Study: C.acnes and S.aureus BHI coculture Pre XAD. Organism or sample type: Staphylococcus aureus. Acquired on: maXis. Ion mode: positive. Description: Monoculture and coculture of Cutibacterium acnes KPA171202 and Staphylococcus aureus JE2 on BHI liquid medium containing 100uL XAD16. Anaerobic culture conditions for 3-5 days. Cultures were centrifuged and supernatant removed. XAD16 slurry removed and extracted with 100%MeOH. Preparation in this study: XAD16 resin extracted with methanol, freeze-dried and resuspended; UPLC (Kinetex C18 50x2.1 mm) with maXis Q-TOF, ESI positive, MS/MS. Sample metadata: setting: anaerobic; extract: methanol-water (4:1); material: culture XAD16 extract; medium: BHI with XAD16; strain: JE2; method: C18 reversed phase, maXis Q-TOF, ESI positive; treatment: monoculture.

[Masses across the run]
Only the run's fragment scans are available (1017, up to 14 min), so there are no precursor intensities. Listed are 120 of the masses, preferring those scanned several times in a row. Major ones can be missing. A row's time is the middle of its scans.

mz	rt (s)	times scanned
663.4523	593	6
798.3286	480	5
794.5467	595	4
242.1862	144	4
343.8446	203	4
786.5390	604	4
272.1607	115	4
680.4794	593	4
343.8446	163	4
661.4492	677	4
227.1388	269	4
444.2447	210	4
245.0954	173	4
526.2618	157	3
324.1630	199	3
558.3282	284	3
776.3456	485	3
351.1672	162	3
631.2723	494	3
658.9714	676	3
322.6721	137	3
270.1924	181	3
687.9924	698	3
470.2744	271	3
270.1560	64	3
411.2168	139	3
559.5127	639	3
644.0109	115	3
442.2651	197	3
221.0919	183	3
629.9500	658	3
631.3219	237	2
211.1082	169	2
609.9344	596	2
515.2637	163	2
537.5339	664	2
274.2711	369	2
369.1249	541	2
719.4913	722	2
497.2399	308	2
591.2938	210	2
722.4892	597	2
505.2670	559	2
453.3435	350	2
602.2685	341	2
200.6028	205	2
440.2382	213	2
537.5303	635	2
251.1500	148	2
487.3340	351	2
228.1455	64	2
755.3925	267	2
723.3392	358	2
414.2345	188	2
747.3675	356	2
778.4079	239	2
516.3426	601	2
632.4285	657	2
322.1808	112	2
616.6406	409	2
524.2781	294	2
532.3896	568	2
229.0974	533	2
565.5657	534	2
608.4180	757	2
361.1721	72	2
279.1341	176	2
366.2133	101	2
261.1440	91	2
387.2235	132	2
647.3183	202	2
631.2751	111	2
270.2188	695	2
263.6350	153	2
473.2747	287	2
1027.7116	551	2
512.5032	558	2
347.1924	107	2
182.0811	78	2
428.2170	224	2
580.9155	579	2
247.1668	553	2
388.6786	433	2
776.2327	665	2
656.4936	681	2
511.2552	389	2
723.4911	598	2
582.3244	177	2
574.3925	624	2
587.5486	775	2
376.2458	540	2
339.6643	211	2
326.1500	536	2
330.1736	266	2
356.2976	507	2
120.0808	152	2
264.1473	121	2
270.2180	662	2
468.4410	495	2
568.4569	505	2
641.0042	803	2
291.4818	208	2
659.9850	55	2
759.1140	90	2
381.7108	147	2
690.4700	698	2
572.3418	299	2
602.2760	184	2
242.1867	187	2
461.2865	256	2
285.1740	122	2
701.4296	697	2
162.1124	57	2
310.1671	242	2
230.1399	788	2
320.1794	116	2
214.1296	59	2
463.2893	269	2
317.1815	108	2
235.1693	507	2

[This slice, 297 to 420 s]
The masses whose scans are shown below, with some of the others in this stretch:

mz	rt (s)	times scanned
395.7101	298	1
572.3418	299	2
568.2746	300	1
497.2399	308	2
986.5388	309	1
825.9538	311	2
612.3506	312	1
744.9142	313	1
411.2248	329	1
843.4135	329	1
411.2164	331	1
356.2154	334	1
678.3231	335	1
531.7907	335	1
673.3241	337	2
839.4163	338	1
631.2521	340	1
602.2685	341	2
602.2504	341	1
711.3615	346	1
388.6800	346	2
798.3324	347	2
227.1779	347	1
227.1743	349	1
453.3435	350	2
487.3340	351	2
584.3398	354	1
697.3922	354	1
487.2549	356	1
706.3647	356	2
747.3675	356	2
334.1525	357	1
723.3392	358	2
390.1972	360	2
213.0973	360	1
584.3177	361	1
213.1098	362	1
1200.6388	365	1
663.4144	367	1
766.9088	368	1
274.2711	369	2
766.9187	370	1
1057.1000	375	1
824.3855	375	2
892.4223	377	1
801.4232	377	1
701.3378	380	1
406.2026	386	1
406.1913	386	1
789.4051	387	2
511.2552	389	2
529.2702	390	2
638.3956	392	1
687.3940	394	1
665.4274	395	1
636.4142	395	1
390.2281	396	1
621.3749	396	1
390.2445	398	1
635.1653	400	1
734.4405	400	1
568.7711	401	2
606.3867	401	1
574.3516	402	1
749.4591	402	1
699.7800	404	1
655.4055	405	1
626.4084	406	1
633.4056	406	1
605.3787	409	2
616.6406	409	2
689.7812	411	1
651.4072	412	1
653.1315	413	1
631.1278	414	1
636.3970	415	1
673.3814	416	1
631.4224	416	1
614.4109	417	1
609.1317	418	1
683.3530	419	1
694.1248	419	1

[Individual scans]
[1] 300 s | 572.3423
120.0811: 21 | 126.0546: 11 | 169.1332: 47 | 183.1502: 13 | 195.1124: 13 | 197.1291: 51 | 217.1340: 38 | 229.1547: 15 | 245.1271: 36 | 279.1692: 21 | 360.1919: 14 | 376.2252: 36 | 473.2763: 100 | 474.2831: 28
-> [M+H]+ of C30H45N5O6; a weak lead is CC(C)CC(NC(=O)C(Cc1ccccc1)NC(=O)C1CCCN1C(=O)C1CCCN1C(=O)C(N)C(C)C)C(=O)O or something close to it. (p = 0.52). Class: Polypeptides.
Candidates for C30H45N5O6 [M+H]+, with the chance of each: CC(C)CC(NC(=O)C(Cc1ccccc1)NC(=O)C1CCCN1C(=O)C1CCCN1C(=O)C(N)C(C)C)C(=O)O, p=0.30 | CCC(C)C(NC(=O)C(Cc1ccccc1)NC(=O)C1CCCN1C(=O)C1CCCN1C(=O)C(N)C(C)C)C(=O)O (in silico), p=0.03 | none of these, p=0.67

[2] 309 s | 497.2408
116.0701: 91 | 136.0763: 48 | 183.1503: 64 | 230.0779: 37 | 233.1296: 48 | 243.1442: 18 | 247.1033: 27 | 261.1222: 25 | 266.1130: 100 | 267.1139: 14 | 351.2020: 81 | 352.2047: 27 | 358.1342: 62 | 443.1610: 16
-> Low-mass fragments fit 136.0763 C8H10NO+, 116.0701 C5H10NO2+.

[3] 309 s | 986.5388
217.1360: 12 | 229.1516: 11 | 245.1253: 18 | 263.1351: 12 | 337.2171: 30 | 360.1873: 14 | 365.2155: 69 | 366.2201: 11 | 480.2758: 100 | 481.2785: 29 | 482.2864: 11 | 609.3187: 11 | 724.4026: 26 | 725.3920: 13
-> Ion C51H72N9O11+, likely [M+H]+ of C51H71N9O11; structure open. (p = 0.93). Class: Carboxylic acids and derivatives.
Candidates for C51H71N9O11 [M+H]+, with the chance of each: CCC(C)C(NC(=O)C1CCCN1C(=O)CNC(=O)C1CCCN1C(=O)C(Cc1ccccc1)NC(=O)C1CCCN1C(=O)C(Cc1ccc(O)cc1)NC(=O)C(N)C(C)C)C(=O)N1CCCC1C(=O)O, p=0.52 | CC(C)CC(NC(=O)C1CCCN1C(=O)CNC(=O)C1CCCN1C(=O)C(Cc1ccccc1)NC(=O)C1CCCN1C(=O)C(Cc1ccc(O)cc1)NC(=O)C(N)C(C)C)C(=O)N1CCCC1C(=O)O (in silico), p=0.03 | none of these, p=0.45

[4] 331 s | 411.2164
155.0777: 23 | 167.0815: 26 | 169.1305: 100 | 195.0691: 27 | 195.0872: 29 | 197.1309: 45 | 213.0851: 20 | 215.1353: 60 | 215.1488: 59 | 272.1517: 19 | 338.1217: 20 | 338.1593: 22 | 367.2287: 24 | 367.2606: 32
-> Low-mass fragments fit 167.0815 C8H11N2O2+.

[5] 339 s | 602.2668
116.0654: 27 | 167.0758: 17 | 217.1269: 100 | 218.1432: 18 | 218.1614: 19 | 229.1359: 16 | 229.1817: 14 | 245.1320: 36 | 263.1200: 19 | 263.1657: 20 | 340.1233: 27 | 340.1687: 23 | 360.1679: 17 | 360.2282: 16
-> Ion formula probably C29H40N5O7S+. A better scan would help confirm this. (p = 0.63).
Candidates for C29H39N5O7S [M+H]+, with the chance of each: CSCCC(NC(=O)C1CCC(=O)N1)C(=O)N1CCCC1C(=O)NC(Cc1ccccc1)C(=O)N1CCCC1C(=O)O (in silico), p=0.12 | none of these, p=0.88

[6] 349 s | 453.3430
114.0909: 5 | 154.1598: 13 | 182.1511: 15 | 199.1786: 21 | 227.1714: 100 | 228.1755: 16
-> Composition C24H45N4O4+; not identified further. This ion alone may not settle the call. Much of the strong signal is not assigned to this ion.

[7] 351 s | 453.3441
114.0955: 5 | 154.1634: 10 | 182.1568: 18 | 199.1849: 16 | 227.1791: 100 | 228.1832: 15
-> Ion C24H45N4O4+, likely [2M+H]+ of C12H22N2O2; structure open. This ion alone may not settle the call. (p = 0.84)

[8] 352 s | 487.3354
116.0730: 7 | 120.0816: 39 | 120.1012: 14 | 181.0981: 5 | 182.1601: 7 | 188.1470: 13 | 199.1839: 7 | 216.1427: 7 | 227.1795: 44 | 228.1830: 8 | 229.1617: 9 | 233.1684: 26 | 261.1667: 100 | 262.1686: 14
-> Low-mass fragments fit 120.1012 C5H14NO2+, 120.0816 C8H10N+.

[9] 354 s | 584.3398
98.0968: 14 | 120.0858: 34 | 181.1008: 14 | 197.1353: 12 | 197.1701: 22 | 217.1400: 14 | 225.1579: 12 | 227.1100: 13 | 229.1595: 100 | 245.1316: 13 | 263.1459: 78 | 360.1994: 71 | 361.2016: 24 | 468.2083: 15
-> Low-mass fragments fit 98.0968 C6H12N+.

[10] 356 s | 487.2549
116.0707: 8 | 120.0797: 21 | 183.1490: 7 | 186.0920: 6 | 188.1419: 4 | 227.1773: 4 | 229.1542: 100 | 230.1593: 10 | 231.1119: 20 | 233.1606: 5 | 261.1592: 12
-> Composition C25H35N4O6+; not identified further. (p = 0.92)

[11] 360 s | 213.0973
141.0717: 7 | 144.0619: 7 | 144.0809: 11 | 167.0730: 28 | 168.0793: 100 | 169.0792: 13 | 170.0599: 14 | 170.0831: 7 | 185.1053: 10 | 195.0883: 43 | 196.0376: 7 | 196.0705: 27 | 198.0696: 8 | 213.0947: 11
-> Neutral losses: NH3 to 196.0705.

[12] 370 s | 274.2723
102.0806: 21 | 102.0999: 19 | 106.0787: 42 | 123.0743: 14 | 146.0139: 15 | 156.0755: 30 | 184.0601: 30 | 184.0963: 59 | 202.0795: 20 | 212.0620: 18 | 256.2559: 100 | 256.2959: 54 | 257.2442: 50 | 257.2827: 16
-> Composition C16H36NO2+; not identified further. A better scan would help confirm this.

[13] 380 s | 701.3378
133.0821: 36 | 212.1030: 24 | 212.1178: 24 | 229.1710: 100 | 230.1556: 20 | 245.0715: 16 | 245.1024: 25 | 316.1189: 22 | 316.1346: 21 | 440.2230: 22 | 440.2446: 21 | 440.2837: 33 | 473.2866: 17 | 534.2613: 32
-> C37H43F2N8O4+ fits the precursor's mass; [M+H]+ of C37H42F2N8O4. Structure not assigned.

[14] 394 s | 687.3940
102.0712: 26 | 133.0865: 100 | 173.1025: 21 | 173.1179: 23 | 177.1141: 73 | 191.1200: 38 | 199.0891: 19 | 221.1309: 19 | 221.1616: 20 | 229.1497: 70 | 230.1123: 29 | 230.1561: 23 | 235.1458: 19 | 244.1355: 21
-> Low-mass fragments fit 173.1179 C9H17O3+, 173.1025 C6H13N4O2+, 133.0865 C6H13O3+.

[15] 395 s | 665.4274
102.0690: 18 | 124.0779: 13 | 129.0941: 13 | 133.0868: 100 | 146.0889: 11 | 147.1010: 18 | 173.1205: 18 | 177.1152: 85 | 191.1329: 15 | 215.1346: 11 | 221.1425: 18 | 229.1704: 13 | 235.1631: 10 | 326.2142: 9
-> Not annotated.

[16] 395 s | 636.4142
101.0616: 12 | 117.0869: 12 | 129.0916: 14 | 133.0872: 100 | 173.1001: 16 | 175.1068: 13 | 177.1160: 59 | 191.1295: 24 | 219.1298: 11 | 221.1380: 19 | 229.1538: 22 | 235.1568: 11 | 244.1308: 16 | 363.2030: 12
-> Low-mass fragments fit 129.0916 C7H13O2+.

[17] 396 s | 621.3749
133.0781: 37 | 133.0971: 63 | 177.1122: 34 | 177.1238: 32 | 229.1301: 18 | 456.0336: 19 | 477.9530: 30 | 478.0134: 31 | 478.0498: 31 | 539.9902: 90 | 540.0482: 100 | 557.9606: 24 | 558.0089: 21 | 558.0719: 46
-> Low-mass fragments fit 133.0971 C5H13N2O2+.

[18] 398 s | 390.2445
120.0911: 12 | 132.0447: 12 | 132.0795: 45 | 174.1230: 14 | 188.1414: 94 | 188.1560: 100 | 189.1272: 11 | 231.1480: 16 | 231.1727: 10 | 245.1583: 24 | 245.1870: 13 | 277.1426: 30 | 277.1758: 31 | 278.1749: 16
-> Low-mass fragments fit 174.1230 C7H16N3O2+.

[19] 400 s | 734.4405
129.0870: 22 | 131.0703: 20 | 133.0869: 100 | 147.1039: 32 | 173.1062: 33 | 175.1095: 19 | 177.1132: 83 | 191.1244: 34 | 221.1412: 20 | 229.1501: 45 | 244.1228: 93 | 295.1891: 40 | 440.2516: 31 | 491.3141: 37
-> Ion C36H60N7O9+, likely [M+H]+ of C36H59N7O9; structure open. A better scan would help confirm this. (p = 0.70)

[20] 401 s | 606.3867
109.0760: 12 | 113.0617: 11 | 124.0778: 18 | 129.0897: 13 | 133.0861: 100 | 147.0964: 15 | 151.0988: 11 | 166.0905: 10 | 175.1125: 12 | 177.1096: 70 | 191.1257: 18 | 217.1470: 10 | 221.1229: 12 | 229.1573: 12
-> Low-mass fragments fit 133.0861 C6H13O3+, 109.0760 C6H9N2+.

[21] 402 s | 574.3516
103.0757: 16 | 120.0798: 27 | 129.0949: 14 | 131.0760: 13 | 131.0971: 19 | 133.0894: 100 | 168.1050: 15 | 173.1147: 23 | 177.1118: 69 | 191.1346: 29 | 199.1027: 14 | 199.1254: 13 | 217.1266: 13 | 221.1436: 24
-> Low-mass fragments fit 103.0757 C5H11O2+.

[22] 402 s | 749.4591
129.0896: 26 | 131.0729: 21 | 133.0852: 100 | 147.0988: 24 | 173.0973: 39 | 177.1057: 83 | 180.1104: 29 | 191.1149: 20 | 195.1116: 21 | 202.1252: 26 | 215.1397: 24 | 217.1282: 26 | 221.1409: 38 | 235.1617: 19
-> Not annotated.

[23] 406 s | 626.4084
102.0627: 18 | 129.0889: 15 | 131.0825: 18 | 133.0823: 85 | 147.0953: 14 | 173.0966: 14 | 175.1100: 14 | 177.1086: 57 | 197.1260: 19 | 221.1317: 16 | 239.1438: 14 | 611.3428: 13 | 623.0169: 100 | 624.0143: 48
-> Unknown.

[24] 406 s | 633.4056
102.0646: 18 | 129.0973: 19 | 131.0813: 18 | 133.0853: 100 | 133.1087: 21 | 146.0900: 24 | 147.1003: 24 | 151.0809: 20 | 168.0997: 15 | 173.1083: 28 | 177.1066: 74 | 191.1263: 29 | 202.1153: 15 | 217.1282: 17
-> Low-mass fragments fit 131.0813 C5H11N2O2+.

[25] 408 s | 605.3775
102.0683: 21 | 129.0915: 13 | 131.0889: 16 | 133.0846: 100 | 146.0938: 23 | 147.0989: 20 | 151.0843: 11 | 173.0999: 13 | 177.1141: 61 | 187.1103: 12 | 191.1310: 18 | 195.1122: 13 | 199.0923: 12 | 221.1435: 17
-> Low-mass fragments fit 129.0915 C7H13O2+.

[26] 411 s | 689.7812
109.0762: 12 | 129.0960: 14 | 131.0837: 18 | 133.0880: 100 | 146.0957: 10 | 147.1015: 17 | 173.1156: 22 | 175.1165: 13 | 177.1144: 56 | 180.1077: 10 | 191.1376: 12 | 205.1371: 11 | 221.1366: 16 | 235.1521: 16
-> Low-mass fragments fit 146.0957 C10H12N+, 109.0762 C6H9N2+.

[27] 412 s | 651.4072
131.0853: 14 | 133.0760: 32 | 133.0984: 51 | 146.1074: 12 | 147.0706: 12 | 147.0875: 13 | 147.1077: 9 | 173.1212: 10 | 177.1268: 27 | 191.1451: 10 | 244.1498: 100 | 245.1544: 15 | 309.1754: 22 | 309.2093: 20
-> Low-mass fragments fit 133.0760 C8H9N2+, 131.0853 C10H11+.

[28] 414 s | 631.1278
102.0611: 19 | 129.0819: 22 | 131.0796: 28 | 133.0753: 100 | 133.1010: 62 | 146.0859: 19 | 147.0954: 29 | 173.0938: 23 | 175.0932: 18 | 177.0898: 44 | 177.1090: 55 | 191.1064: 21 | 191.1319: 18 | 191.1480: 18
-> Low-mass fragments fit 133.1010 C10H13+, 133.0753 C8H9N2+.

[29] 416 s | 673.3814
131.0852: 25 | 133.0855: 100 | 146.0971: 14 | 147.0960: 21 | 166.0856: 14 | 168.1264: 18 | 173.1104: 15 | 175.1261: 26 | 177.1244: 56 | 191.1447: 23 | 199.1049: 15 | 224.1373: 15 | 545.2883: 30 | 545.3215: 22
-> Low-mass fragments fit 146.0971 C10H12N+, 131.0852 C10H11+.

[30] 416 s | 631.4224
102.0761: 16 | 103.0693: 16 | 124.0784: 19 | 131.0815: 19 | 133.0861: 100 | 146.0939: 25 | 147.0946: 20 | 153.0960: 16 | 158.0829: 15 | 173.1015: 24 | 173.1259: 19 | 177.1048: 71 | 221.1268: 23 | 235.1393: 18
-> Low-mass fragments fit 133.0861 C6H13O3+, 131.0815 C5H11N2O2+.

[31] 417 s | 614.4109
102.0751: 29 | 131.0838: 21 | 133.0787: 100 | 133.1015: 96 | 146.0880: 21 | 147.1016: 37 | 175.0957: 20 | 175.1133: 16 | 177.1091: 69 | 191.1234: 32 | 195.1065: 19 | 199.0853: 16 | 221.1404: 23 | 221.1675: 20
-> Low-mass fragments fit 147.1016 C7H15O3+, 133.1015 C10H13+.

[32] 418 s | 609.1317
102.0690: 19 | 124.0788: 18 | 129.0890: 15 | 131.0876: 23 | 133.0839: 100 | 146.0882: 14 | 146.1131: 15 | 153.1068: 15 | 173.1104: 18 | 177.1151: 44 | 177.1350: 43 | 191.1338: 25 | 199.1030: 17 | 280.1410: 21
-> Best formula C23H22F2N8O8S as [M+H]+; not identified further.

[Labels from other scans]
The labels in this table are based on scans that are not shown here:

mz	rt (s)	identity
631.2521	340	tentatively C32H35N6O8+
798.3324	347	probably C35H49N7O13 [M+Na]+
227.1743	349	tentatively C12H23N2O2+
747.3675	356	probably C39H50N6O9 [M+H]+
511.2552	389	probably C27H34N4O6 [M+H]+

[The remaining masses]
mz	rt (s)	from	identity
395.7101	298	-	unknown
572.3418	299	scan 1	tentatively CC(C)CC(NC(=O)C(Cc1ccccc1)NC(=O)C1CCCN1C(=O)C1CCCN1C(=O)C(N)C(C)C)C(=O)O or an isomer, C30H45N5O6 [M+H]+
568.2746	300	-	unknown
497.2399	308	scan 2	unknown
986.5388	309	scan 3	probably C51H71N9O11 [M+H]+
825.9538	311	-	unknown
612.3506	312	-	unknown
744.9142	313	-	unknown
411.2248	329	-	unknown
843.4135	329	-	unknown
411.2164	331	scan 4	unknown
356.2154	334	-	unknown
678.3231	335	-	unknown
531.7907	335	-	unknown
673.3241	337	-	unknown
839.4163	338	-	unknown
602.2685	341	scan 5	tentatively C29H40N5O7S+
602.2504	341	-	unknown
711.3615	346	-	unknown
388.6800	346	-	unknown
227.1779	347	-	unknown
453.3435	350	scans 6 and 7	probably C12H22N2O2 [2M+H]+
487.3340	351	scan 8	unknown
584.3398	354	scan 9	unknown
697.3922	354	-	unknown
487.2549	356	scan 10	C25H35N4O6+
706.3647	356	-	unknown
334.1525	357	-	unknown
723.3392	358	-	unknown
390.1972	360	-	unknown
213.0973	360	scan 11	unknown
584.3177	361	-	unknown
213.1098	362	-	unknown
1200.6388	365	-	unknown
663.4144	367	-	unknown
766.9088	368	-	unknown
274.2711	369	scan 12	probably C16H36NO2+
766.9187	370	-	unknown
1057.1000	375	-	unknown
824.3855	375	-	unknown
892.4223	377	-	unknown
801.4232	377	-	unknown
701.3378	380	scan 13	probably C37H42F2N8O4 [M+H]+
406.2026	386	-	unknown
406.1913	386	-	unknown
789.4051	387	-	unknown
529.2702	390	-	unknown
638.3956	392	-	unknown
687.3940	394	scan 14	unknown
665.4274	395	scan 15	unknown
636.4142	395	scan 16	unknown
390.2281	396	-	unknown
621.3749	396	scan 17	unknown
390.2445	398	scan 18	unknown
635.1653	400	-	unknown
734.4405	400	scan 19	probably C36H59N7O9 [M+H]+
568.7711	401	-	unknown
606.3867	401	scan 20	unknown
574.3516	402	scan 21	unknown
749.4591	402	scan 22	unknown
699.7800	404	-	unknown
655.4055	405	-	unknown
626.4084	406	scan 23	unknown
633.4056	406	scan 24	unknown
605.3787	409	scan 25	unknown
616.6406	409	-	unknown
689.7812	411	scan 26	unknown
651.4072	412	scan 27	unknown
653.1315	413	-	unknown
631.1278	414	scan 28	unknown
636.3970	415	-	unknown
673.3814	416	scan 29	unknown
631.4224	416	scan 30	unknown
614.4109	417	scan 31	unknown
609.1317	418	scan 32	probably C23H22F2N8O8S [M+H]+
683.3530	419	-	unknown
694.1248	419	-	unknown